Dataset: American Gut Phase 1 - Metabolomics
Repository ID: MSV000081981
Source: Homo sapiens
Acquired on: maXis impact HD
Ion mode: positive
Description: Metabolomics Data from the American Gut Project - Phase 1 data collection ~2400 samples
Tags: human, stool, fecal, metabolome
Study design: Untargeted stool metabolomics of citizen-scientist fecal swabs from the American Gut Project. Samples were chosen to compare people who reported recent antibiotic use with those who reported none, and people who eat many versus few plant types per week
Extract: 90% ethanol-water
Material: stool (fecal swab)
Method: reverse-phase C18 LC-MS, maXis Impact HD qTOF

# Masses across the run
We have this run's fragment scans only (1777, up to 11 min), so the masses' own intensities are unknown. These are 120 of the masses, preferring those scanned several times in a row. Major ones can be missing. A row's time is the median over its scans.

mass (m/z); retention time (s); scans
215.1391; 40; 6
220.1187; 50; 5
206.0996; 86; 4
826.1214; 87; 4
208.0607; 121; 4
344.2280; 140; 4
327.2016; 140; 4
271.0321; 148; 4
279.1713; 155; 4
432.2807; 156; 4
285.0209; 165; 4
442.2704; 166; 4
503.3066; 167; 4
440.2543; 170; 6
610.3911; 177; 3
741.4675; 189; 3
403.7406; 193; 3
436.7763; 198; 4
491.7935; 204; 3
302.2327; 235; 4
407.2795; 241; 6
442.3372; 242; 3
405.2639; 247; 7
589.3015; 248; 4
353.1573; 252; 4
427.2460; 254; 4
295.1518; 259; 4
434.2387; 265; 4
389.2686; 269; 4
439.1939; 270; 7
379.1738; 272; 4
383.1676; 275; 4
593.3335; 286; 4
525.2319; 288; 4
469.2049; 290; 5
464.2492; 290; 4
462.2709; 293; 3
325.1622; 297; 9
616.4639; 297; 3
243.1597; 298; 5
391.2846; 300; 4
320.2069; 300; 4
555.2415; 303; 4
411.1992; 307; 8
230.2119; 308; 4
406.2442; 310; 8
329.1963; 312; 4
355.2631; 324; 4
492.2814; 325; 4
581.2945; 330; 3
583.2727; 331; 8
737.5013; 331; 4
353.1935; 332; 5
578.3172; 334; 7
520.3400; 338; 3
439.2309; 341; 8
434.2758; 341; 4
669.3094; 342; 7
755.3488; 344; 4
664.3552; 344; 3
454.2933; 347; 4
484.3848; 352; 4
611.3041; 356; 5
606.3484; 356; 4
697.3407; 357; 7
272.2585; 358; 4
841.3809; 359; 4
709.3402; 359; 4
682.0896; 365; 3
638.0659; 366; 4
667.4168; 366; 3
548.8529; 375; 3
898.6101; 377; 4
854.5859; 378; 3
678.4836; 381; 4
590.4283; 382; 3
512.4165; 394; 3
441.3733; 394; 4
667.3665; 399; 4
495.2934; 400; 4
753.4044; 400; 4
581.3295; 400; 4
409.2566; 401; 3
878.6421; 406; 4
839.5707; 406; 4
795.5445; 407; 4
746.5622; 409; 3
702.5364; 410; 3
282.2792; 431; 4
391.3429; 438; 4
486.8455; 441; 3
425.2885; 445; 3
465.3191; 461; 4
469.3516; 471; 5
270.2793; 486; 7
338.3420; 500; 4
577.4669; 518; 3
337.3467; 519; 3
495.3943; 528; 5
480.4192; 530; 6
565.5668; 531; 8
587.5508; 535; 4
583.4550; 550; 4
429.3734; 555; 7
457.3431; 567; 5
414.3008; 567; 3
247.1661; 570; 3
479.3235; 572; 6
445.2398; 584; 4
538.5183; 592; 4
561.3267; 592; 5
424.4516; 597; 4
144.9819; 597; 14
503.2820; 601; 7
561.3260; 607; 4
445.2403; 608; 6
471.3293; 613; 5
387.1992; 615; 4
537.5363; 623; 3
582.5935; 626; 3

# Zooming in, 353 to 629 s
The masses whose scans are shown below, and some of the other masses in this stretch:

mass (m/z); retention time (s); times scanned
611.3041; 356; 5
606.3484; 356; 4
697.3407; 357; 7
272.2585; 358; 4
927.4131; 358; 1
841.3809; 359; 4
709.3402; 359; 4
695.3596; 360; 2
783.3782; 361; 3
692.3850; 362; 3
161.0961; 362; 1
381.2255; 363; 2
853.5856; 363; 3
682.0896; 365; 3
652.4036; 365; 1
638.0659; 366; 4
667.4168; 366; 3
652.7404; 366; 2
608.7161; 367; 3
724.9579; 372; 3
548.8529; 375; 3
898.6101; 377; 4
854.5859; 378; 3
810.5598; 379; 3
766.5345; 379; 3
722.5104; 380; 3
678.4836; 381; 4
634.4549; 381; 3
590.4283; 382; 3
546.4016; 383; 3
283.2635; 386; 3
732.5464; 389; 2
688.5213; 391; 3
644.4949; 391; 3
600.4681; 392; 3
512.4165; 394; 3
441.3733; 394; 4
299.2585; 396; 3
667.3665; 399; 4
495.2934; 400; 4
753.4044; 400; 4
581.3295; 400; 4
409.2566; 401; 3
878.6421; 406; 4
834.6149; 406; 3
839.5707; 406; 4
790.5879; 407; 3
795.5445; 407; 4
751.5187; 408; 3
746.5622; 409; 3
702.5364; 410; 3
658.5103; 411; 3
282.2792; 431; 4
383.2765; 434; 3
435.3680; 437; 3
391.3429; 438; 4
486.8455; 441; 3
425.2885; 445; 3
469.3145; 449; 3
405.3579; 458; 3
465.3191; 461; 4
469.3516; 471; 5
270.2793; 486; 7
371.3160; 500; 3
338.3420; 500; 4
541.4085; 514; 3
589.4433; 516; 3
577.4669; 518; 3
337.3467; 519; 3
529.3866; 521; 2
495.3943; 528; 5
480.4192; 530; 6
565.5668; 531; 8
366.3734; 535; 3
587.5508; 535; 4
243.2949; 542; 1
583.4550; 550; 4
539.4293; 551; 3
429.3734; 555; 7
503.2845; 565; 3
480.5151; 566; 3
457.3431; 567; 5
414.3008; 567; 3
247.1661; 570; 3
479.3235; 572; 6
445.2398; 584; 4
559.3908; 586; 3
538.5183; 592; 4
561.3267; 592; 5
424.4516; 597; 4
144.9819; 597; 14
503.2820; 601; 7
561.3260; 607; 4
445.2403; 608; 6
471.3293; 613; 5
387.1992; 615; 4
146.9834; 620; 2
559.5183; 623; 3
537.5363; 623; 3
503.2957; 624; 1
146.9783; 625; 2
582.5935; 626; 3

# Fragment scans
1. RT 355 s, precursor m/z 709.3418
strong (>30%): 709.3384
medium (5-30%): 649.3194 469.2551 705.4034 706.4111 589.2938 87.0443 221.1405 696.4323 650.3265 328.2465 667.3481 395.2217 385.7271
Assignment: Ion formula probably C34H54NaO14+. This scan alone may not settle the call.

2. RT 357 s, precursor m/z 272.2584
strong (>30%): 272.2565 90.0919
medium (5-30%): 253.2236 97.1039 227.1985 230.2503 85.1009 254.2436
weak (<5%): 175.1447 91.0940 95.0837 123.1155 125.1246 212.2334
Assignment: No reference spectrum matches. No formula scored well. By mass alone: 90.0919 C4H12NO+, 85.1009 C6H13+.

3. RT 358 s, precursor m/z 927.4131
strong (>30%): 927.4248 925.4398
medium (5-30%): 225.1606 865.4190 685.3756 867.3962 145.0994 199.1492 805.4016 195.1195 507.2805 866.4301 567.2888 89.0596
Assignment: Ion formula probably C43H68NaO20+. This scan alone may not settle the call.

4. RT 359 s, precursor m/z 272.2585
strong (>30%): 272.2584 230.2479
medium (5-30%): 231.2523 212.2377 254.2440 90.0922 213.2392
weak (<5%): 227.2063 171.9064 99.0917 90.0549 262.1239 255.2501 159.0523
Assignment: The ion is C16H34NO2+. This scan alone may not settle the call. Confidence 0.93.
Possible structures for C16H33NO2 [M+H]+ (probability):
N-dodecyl-N-(2-hydroxyethyl)acetamide, CCCCCCCCCCCCN(CCO)C(C)=O (0.11)
not listed (0.89)
Peak assignments:
m/z 272.2584 C16H34NO2+ (precursor)
m/z 230.2479 C14H32NO+ (C2H2O lost)
m/z 212.2377 C14H30N+ (C2H4O2 lost)
m/z 90.0922 C4H12NO+ (C12H22O lost)
m/z 90.0549 C3H8NO2+ (C13H26 lost)

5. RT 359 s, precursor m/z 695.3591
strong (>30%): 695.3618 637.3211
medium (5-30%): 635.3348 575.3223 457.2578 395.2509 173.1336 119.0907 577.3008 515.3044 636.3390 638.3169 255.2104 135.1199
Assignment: The ion is C36H55O13+. This scan alone may not settle the call.

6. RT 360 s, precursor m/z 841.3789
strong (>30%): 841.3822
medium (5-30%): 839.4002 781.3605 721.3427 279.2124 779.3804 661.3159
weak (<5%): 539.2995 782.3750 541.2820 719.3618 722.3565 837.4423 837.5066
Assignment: Ion formula probably C39H62NaO18+. This ion alone may not settle the call. Confidence 0.64.
Peak assignments:
m/z 841.3822 C39H62NaO18+ (precursor)
m/z 781.3605 C37H58NaO16+ (C2H4O2 lost)
m/z 779.3804 C38H60NaO15+ (CH2O3 lost)
m/z 722.3565 C37H54O14+•
m/z 541.2820 C22H46NaO13+
m/z 539.2995 C30H44NaO7+
m/z 279.2124 C21H27+

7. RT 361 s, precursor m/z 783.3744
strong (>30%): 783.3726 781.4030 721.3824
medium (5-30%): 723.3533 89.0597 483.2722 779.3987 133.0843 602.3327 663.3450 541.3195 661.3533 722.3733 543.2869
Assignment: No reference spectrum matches. No formula scored well. Neutral losses: C2H4O2 to 723.3533. By mass alone: 89.0597 C4H9O2+. Commonly read as 89.0597 (polyethylene glycol unit), though other structures fit.

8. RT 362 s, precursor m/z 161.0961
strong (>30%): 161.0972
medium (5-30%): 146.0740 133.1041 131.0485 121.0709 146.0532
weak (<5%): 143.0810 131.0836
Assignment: Ion formula probably C11H13O+.

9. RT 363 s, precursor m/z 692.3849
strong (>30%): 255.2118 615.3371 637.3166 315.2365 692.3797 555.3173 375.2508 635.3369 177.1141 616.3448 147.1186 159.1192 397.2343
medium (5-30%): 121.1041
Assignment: Ion formula probably C33H58NO14+. This scan alone may not settle the call.

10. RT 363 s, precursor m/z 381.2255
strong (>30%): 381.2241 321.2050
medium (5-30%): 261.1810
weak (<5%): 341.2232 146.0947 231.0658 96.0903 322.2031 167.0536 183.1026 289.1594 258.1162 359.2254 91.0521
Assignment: Ion formula probably C19H34NaO6+. This scan alone may not settle the call. Confidence 0.80.
Peak assignments:
m/z 381.2241 C19H34NaO6+ (precursor)
m/z 321.2050 C17H30NaO4+ (C2H4O2 lost)
m/z 183.1026 C10H15O3+ (C9H19NaO3 lost)

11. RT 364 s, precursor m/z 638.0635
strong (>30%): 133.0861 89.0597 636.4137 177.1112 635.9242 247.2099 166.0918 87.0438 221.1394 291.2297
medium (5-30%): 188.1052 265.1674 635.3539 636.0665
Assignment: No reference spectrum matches. No formula scored well. By mass alone: 89.0597 C4H9O2+, 87.0438 C4H7O2+. Commonly read as 89.0597 (polyethylene glycol unit), though other structures fit.

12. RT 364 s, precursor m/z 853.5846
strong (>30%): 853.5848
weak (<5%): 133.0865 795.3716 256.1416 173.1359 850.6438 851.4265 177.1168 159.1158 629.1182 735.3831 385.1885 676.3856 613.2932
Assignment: Ion formula probably C42H86NaO15+. This ion alone may not settle the call.

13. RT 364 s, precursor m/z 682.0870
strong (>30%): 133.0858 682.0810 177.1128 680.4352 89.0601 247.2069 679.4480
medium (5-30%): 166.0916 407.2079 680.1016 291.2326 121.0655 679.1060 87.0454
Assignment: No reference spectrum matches. No formula scored well. By mass alone: 121.0655 C8H9O+, 89.0601 C4H9O2+. Commonly read as 89.0601 (polyethylene glycol unit), though other structures fit.

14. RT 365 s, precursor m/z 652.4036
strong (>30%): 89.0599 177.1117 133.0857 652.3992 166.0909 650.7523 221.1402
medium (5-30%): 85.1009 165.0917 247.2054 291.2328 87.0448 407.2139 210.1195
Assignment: Ion formula probably C35H58NO10+. The call may need more than this one scan. Confidence 0.61.
Peak assignments:
m/z 652.3992 C35H58NO10+ (precursor)
m/z 291.2328 C19H31O2+
m/z 247.2054 C17H27O+
m/z 165.0917 C10H13O2+
m/z 87.0448 C4H7O2+
m/z 85.1009 C6H13+

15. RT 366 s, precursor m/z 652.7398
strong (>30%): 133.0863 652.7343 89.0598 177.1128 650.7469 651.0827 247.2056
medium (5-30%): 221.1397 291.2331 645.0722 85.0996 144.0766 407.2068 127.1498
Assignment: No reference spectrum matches. No formula scored well. By mass alone: 144.0766 C5H10N3O2+, 89.0598 C4H9O2+. Commonly read as 89.0598 (polyethylene glycol unit), though other structures fit.

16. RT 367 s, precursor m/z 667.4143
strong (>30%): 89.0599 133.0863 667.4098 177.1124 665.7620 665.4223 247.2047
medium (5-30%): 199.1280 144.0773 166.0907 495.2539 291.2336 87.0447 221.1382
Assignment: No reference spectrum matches. No formula scored well. By mass alone: 89.0599 C4H9O2+, 87.0447 C4H7O2+. Commonly read as 89.0599 (polyethylene glycol unit), though other structures fit.

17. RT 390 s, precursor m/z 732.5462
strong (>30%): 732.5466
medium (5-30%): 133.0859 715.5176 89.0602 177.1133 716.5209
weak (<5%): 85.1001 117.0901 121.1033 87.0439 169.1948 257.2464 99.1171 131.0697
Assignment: The ion is C36H78NO13+. Confidence 0.97. Class: Organooxygen compounds.
Peak assignments:
m/z 732.5466 C36H78NO13+ (precursor)
m/z 715.5176 C36H75O13+ (NH3 lost)
m/z 257.2464 C16H33O2+
m/z 177.1133 C8H17O4+
m/z 169.1948 C12H25+
m/z 131.0697 C6H11O3+
m/z 99.1171 C7H15+
m/z 89.0602 C4H9O2+
m/z 87.0439 C4H7O2+

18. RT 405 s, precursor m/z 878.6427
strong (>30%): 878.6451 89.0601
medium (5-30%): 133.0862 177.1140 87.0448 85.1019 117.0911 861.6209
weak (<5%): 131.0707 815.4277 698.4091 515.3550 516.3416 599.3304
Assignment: Ion formula probably C43H92NO16+. Confidence 0.58.
Peak assignments:
m/z 878.6451 C43H92NO16+ (precursor)
m/z 861.6209 C43H89O16+ (NH3 lost)
m/z 516.3416 C23H50NO11+
m/z 177.1140 C11H15NO+•
m/z 131.0707 C6H11O3+
m/z 117.0911 C6H13O2+
m/z 89.0601 C4H9O2+
m/z 87.0448 C4H7O2+
m/z 85.1019 C6H13+

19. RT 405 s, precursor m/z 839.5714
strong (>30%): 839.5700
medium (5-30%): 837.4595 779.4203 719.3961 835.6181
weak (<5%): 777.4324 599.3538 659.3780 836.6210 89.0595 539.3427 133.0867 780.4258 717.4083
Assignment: Ion formula probably C41H84NaO15+. This ion alone may not settle the call.

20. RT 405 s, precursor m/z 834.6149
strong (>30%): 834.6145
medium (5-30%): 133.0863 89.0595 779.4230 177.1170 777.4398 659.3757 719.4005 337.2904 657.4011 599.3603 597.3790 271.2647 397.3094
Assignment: Ion formula probably C41H88NO15+. This scan alone may not settle the call.

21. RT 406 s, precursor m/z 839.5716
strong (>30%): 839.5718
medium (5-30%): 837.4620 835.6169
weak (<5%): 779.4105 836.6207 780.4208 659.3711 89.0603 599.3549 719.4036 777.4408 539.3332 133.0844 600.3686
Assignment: Ion formula probably C41H84NaO15+. This ion alone may not settle the call.

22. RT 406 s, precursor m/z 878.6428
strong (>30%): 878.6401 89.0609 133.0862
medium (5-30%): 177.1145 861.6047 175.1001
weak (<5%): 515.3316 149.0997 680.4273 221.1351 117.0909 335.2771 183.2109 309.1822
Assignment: Ion formula probably C43H92NO16+. Confidence 0.58.
Peak assignments:
m/z 878.6401 C43H92NO16+ (precursor)
m/z 183.2109 C13H27+
m/z 177.1145 C11H15NO+•
m/z 175.1001 C11H13NO+•
m/z 117.0909 C6H13O2+
m/z 89.0609 C4H9O2+

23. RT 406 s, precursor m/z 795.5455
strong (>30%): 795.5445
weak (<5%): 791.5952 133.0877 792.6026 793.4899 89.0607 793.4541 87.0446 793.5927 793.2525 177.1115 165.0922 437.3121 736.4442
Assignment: The ion is C39H80NaO14+. This ion alone may not settle the call.

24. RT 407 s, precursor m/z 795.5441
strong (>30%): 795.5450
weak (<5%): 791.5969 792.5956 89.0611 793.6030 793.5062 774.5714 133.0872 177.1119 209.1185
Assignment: The ion is C39H80NaO14+. This ion alone may not settle the call.

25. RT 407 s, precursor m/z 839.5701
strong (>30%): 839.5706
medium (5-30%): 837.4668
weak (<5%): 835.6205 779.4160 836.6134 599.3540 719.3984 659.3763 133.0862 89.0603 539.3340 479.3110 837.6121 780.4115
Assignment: Ion formula probably C41H84NaO15+. This ion alone may not settle the call.

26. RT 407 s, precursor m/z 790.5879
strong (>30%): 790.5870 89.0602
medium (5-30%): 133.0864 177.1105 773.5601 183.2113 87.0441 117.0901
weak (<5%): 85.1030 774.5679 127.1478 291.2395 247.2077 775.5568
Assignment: Likely formula C39H80O14 ([M+NH4]+, ion C39H84NO14+). Confidence 0.87. Class: Organooxygen compounds.
Possible structures for C39H80O14 [M+NH4]+ (probability):
CCCCCCCCCCCCCOCCOCCOCCOCCOCCOCCOCCOCCOCCOCCOCCOCCOCCO (0.37)
CC(C)CCCCCCCCCCOCCOCCOCCOCCOCCOCCOCCOCCOCCOCCOCCOCCOCCO (0.06)
not listed (0.57)
Peak assignments:
m/z 790.5870 C39H84NO14+ (precursor)
m/z 773.5601 C39H81O14+ (NH3 lost)
m/z 183.2113 C13H27+
m/z 127.1478 C9H19+
m/z 89.0602 C4H9O2+
m/z 87.0441 C4H7O2+

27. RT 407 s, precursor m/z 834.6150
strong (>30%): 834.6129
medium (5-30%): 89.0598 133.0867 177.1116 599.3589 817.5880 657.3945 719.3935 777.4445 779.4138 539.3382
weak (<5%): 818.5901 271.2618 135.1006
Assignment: Ion formula probably C41H88NO15+. This scan alone may not settle the call.

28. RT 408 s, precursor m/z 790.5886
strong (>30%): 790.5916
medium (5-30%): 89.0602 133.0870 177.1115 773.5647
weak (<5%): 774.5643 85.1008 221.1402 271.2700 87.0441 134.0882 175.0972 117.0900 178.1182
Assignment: Likely formula C39H80O14 ([M+NH4]+, ion C39H84NO14+). Confidence 0.89. Class: Organooxygen compounds.
Possible structures for C39H80O14 [M+NH4]+ (probability):
CCCCCCCCCCCCCOCCOCCOCCOCCOCCOCCOCCOCCOCCOCCOCCOCCOCCO (0.37)
CC(C)CCCCCCCCCCOCCOCCOCCOCCOCCOCCOCCOCCOCCOCCOCCOCCOCCO (0.06)
not listed (0.57)
Peak assignments:
m/z 790.5916 C39H84NO14+ (precursor)
m/z 773.5647 C39H81O14+ (NH3 lost)
m/z 221.1402 C13H19NO2+•
m/z 177.1115 C8H17O4+
m/z 175.0972 C8H15O4+
m/z 89.0602 C4H9O2+
m/z 87.0441 C4H7O2+
m/z 85.1008 C6H13+

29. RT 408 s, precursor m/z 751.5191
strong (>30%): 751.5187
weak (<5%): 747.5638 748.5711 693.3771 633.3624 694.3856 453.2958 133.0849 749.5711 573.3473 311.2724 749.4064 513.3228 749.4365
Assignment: Ion formula probably C37H76NaO13+. This ion alone may not settle the call.

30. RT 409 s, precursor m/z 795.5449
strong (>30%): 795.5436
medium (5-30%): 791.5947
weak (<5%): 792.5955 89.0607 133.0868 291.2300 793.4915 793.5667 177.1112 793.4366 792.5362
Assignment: Appears at about the same time as scan 26, and together they fit one molecule, C39H80O14, as [M+NH4]+ there and [M+Na]+ here. That would make the ion C39H80NaO14+.

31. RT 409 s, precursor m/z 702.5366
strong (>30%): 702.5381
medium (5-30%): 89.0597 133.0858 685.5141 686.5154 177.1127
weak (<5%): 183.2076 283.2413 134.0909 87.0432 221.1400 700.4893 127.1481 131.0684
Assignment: Tentatively CCCCCCCCCCCCCOCCOCCOCCOCCOCCOCCOCCOCCOCCOCCOCCO or a related isomer (C35H72O12, [M+NH4]+). Confidence 0.51. Class: Organooxygen compounds.
Possible structures for C35H72O12 [M+NH4]+ (probability):
CCCCCCCCCCCCCOCCOCCOCCOCCOCCOCCOCCOCCOCCOCCOCCO (0.41)
CC(C)CCCCCCCCCCOCCOCCOCCOCCOCCOCCOCCOCCOCCOCCOCCO (0.07)
not listed (0.52)
Peak assignments:
m/z 702.5381 C35H76NO12+ (precursor)
m/z 685.5141 C35H73O12+ (NH3 lost)
m/z 283.2413 C21H31+
m/z 221.1400 C10H21O5+
m/z 177.1127 C8H17O4+
m/z 127.1481 C9H19+
m/z 89.0597 C4H9O2+
m/z 87.0432 C4H7O2+

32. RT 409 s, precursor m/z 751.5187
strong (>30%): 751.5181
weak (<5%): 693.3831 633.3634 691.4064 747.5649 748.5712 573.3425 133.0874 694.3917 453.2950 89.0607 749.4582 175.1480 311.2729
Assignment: The ion is C37H76NaO13+. This ion alone may not settle the call.

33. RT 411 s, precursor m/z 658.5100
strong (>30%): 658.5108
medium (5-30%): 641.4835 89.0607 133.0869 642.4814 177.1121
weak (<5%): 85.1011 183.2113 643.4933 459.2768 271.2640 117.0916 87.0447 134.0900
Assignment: The ion is C33H72NO11+. Confidence 0.99. Class: Organooxygen compounds.
Peak assignments:
m/z 658.5108 C33H72NO11+ (precursor)
m/z 642.4814 C32H68NO11+ (CH4 lost)
m/z 641.4835 C33H69O11+ (NH3 lost)
m/z 271.2640 C17H35O2+
m/z 183.2113 C13H27+
m/z 177.1121 C8H17O4+
m/z 117.0916 C6H13O2+
m/z 89.0607 C4H9O2+
m/z 87.0447 C4H7O2+
m/z 85.1011 C6H13+

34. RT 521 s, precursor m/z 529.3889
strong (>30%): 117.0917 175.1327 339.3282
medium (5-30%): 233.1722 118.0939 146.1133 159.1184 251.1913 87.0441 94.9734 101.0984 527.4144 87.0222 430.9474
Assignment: The ion is C33H53O5+. Confidence 0.94.
Peak assignments:
m/z 339.3282 C22H43O2+ (C11H10O3 lost)
m/z 175.1327 C9H19O3+
m/z 117.0917 C6H13O2+
m/z 87.0441 C4H7O2+

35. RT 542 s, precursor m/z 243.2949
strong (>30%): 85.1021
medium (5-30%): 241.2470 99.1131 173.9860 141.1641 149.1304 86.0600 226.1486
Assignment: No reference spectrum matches. No formula scored well.

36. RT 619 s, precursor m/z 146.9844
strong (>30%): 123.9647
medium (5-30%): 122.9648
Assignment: Reads as inorganic or metal-containing ion. Confidence 0.80.

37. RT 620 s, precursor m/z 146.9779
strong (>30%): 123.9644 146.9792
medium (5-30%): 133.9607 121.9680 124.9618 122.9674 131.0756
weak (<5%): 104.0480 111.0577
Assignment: Reads as inorganic or metal-containing ion. Confidence 0.80.

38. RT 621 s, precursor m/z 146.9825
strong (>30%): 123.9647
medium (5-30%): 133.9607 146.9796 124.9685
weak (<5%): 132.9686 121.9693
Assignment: Reads as inorganic or metal-containing ion. Confidence 0.80.

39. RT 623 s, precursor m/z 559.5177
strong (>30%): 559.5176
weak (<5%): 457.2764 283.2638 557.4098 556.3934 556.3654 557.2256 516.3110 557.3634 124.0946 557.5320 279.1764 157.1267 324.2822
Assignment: Ion formula probably C34H68N2NaO2+. This ion alone may not settle the call.

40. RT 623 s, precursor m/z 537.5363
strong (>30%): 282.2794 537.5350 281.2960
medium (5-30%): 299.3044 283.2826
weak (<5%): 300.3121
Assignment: Tentatively N-[2-(hexadecanoylamino)ethyl]hexadecanamide, CCCCCCCCCCCCCCCC(=O)NCCNC(=O)CCCCCCCCCCCCCCC or a related isomer (C34H68N2O2, [M+H]+). Confidence 0.66. Class: Fatty Acyls.
Peak assignments:
m/z 537.5350 C34H69N2O2+ (precursor)
m/z 299.3044 C18H39N2O+
m/z 282.2794 C18H36NO+
m/z 281.2960 C18H37N2+

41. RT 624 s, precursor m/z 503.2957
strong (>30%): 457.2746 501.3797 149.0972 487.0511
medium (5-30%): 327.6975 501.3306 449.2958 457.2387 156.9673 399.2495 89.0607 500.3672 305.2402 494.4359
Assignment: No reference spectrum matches. No formula scored well. By mass alone: 149.0972 C10H13O+, 89.0607 C4H9O2+. Commonly read as 89.0607 (polyethylene glycol unit), though other structures fit.

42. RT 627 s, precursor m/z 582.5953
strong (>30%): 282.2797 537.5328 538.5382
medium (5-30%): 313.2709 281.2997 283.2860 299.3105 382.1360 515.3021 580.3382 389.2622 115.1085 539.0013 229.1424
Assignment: Ion formula probably C36H76N3O2+. This scan alone may not settle the call.

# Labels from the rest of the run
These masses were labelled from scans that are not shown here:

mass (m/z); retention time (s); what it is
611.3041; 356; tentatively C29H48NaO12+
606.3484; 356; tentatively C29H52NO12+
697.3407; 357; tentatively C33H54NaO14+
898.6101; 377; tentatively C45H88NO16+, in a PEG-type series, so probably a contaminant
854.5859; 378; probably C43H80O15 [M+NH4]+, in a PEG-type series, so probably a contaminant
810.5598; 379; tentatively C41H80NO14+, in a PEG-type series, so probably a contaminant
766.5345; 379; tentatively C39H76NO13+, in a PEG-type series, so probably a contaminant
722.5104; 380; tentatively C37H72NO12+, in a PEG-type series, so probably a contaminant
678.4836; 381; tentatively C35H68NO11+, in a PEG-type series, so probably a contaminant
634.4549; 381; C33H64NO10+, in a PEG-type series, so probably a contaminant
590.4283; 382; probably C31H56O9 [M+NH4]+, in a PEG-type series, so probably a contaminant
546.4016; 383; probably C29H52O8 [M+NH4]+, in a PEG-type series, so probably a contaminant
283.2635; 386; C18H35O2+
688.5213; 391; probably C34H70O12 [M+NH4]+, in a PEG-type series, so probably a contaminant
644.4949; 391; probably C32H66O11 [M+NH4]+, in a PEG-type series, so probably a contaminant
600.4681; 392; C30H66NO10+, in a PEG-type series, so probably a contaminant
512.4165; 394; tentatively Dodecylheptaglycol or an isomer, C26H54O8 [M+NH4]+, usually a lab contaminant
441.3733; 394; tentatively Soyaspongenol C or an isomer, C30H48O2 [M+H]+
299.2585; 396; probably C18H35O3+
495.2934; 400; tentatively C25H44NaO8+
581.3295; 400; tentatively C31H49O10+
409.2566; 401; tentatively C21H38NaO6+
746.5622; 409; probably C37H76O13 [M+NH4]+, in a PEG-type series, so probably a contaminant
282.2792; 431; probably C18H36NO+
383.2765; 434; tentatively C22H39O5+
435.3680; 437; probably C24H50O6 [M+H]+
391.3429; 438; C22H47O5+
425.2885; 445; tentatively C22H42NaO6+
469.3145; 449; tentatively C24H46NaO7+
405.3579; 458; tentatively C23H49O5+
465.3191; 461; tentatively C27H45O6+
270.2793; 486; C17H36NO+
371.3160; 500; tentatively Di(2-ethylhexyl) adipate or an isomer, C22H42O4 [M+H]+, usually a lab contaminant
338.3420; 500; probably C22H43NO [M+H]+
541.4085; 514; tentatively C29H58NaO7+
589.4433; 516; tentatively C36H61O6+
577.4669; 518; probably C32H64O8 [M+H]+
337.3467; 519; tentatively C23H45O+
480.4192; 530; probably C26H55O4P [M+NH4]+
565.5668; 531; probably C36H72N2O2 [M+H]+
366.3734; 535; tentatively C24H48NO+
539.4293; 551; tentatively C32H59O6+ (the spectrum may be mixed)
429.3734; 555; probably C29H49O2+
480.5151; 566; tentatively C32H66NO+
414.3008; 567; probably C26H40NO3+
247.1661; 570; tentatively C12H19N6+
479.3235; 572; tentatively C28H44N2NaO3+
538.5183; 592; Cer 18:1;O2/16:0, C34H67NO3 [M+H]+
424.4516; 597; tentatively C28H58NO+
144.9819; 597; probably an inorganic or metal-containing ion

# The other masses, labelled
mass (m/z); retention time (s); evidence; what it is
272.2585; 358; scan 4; probably C16H34NO2+
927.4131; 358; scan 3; tentatively C43H68NaO20+
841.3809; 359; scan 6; tentatively C39H62NaO18+
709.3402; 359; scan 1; tentatively C34H54NaO14+
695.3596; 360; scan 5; probably C36H55O13+
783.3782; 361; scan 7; unknown
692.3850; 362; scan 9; tentatively C33H58NO14+
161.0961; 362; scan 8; tentatively C11H13O+
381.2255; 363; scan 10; tentatively C19H34NaO6+
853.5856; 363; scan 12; tentatively C42H86NaO15+
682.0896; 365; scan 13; unknown
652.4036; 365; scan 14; tentatively C35H58NO10+
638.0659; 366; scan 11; unknown
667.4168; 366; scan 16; unknown
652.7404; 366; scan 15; unknown
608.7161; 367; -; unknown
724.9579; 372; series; likely a PEG-type polymer or detergent, one of a series 44.026 Da apart in neutral mass
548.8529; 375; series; likely a PEG-type polymer or detergent, one of a series 44.026 Da apart in neutral mass
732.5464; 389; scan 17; C36H78NO13+, in a PEG-type series, so probably a contaminant
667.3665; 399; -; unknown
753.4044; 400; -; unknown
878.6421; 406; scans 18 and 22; tentatively C43H92NO16+, in a PEG-type series, so probably a contaminant
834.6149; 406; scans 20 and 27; tentatively C41H88NO15+, in a PEG-type series, so probably a contaminant
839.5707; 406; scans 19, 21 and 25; tentatively C41H84NaO15+
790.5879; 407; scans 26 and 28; probably C39H80O14 [M+NH4]+, in a PEG-type series, so probably a contaminant
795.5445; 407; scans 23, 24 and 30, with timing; probably [M+Na]+ of the molecule that gives 790.5879 (C39H80O14), in a PEG-type series, so probably a contaminant
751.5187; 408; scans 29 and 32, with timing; probably [M+Na]+ of the molecule that gives 746.5622 (C37H76O13), in a PEG-type series, so probably a contaminant
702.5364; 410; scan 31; tentatively CCCCCCCCCCCCCOCCOCCOCCOCCOCCOCCOCCOCCOCCOCCOCCO or an isomer, C35H72O12 [M+NH4]+, usually a lab contaminant
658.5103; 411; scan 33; C33H72NO11+, in a PEG-type series, so probably a contaminant
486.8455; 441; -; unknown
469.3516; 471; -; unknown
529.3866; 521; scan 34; C33H53O5+
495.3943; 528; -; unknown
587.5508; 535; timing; probably [M+Na]+ of the molecule that gives 565.5668 (C36H72N2O2)
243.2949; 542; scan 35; unknown
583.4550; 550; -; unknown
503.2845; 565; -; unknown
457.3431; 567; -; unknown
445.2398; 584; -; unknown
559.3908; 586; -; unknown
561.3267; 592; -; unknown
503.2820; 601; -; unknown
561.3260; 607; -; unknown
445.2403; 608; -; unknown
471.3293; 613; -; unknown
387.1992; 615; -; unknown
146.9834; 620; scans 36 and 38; probably an inorganic or metal-containing ion
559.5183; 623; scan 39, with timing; probably [M+Na]+ of the molecule that gives 537.5363 (tentatively N-[2-(hexadecanoylamino)ethyl]hexadecanamide or an isomer), usually a lab contaminant
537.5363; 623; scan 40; tentatively N-[2-(hexadecanoylamino)ethyl]hexadecanamide or an isomer, C34H68N2O2 [M+H]+, usually a lab contaminant
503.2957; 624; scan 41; unknown
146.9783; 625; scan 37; probably an inorganic or metal-containing ion
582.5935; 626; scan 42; tentatively C36H76N3O2+

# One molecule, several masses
- At 407 s, 2 masses probably come from one molecule, C39H80O14, in a PEG-type series, so probably a contaminant: 790.5879 [M+NH4]+ and 795.5445 [M+Na]+.
- At 409 s, 2 masses probably come from one molecule, C37H76O13, in a PEG-type series, so probably a contaminant: 746.5622 [M+NH4]+ and 751.5187 [M+Na]+.
- At 531 s, 2 masses probably come from one molecule, C36H72N2O2: 565.5668 [M+H]+ and 587.5508 [M+Na]+.
- At 623 s, 2 masses probably come from one molecule, tentatively N-[2-(hexadecanoylamino)ethyl]hexadecanamide or an isomer (C34H68N2O2), usually a lab contaminant: 537.5363 [M+H]+ and 559.5183 [M+Na]+.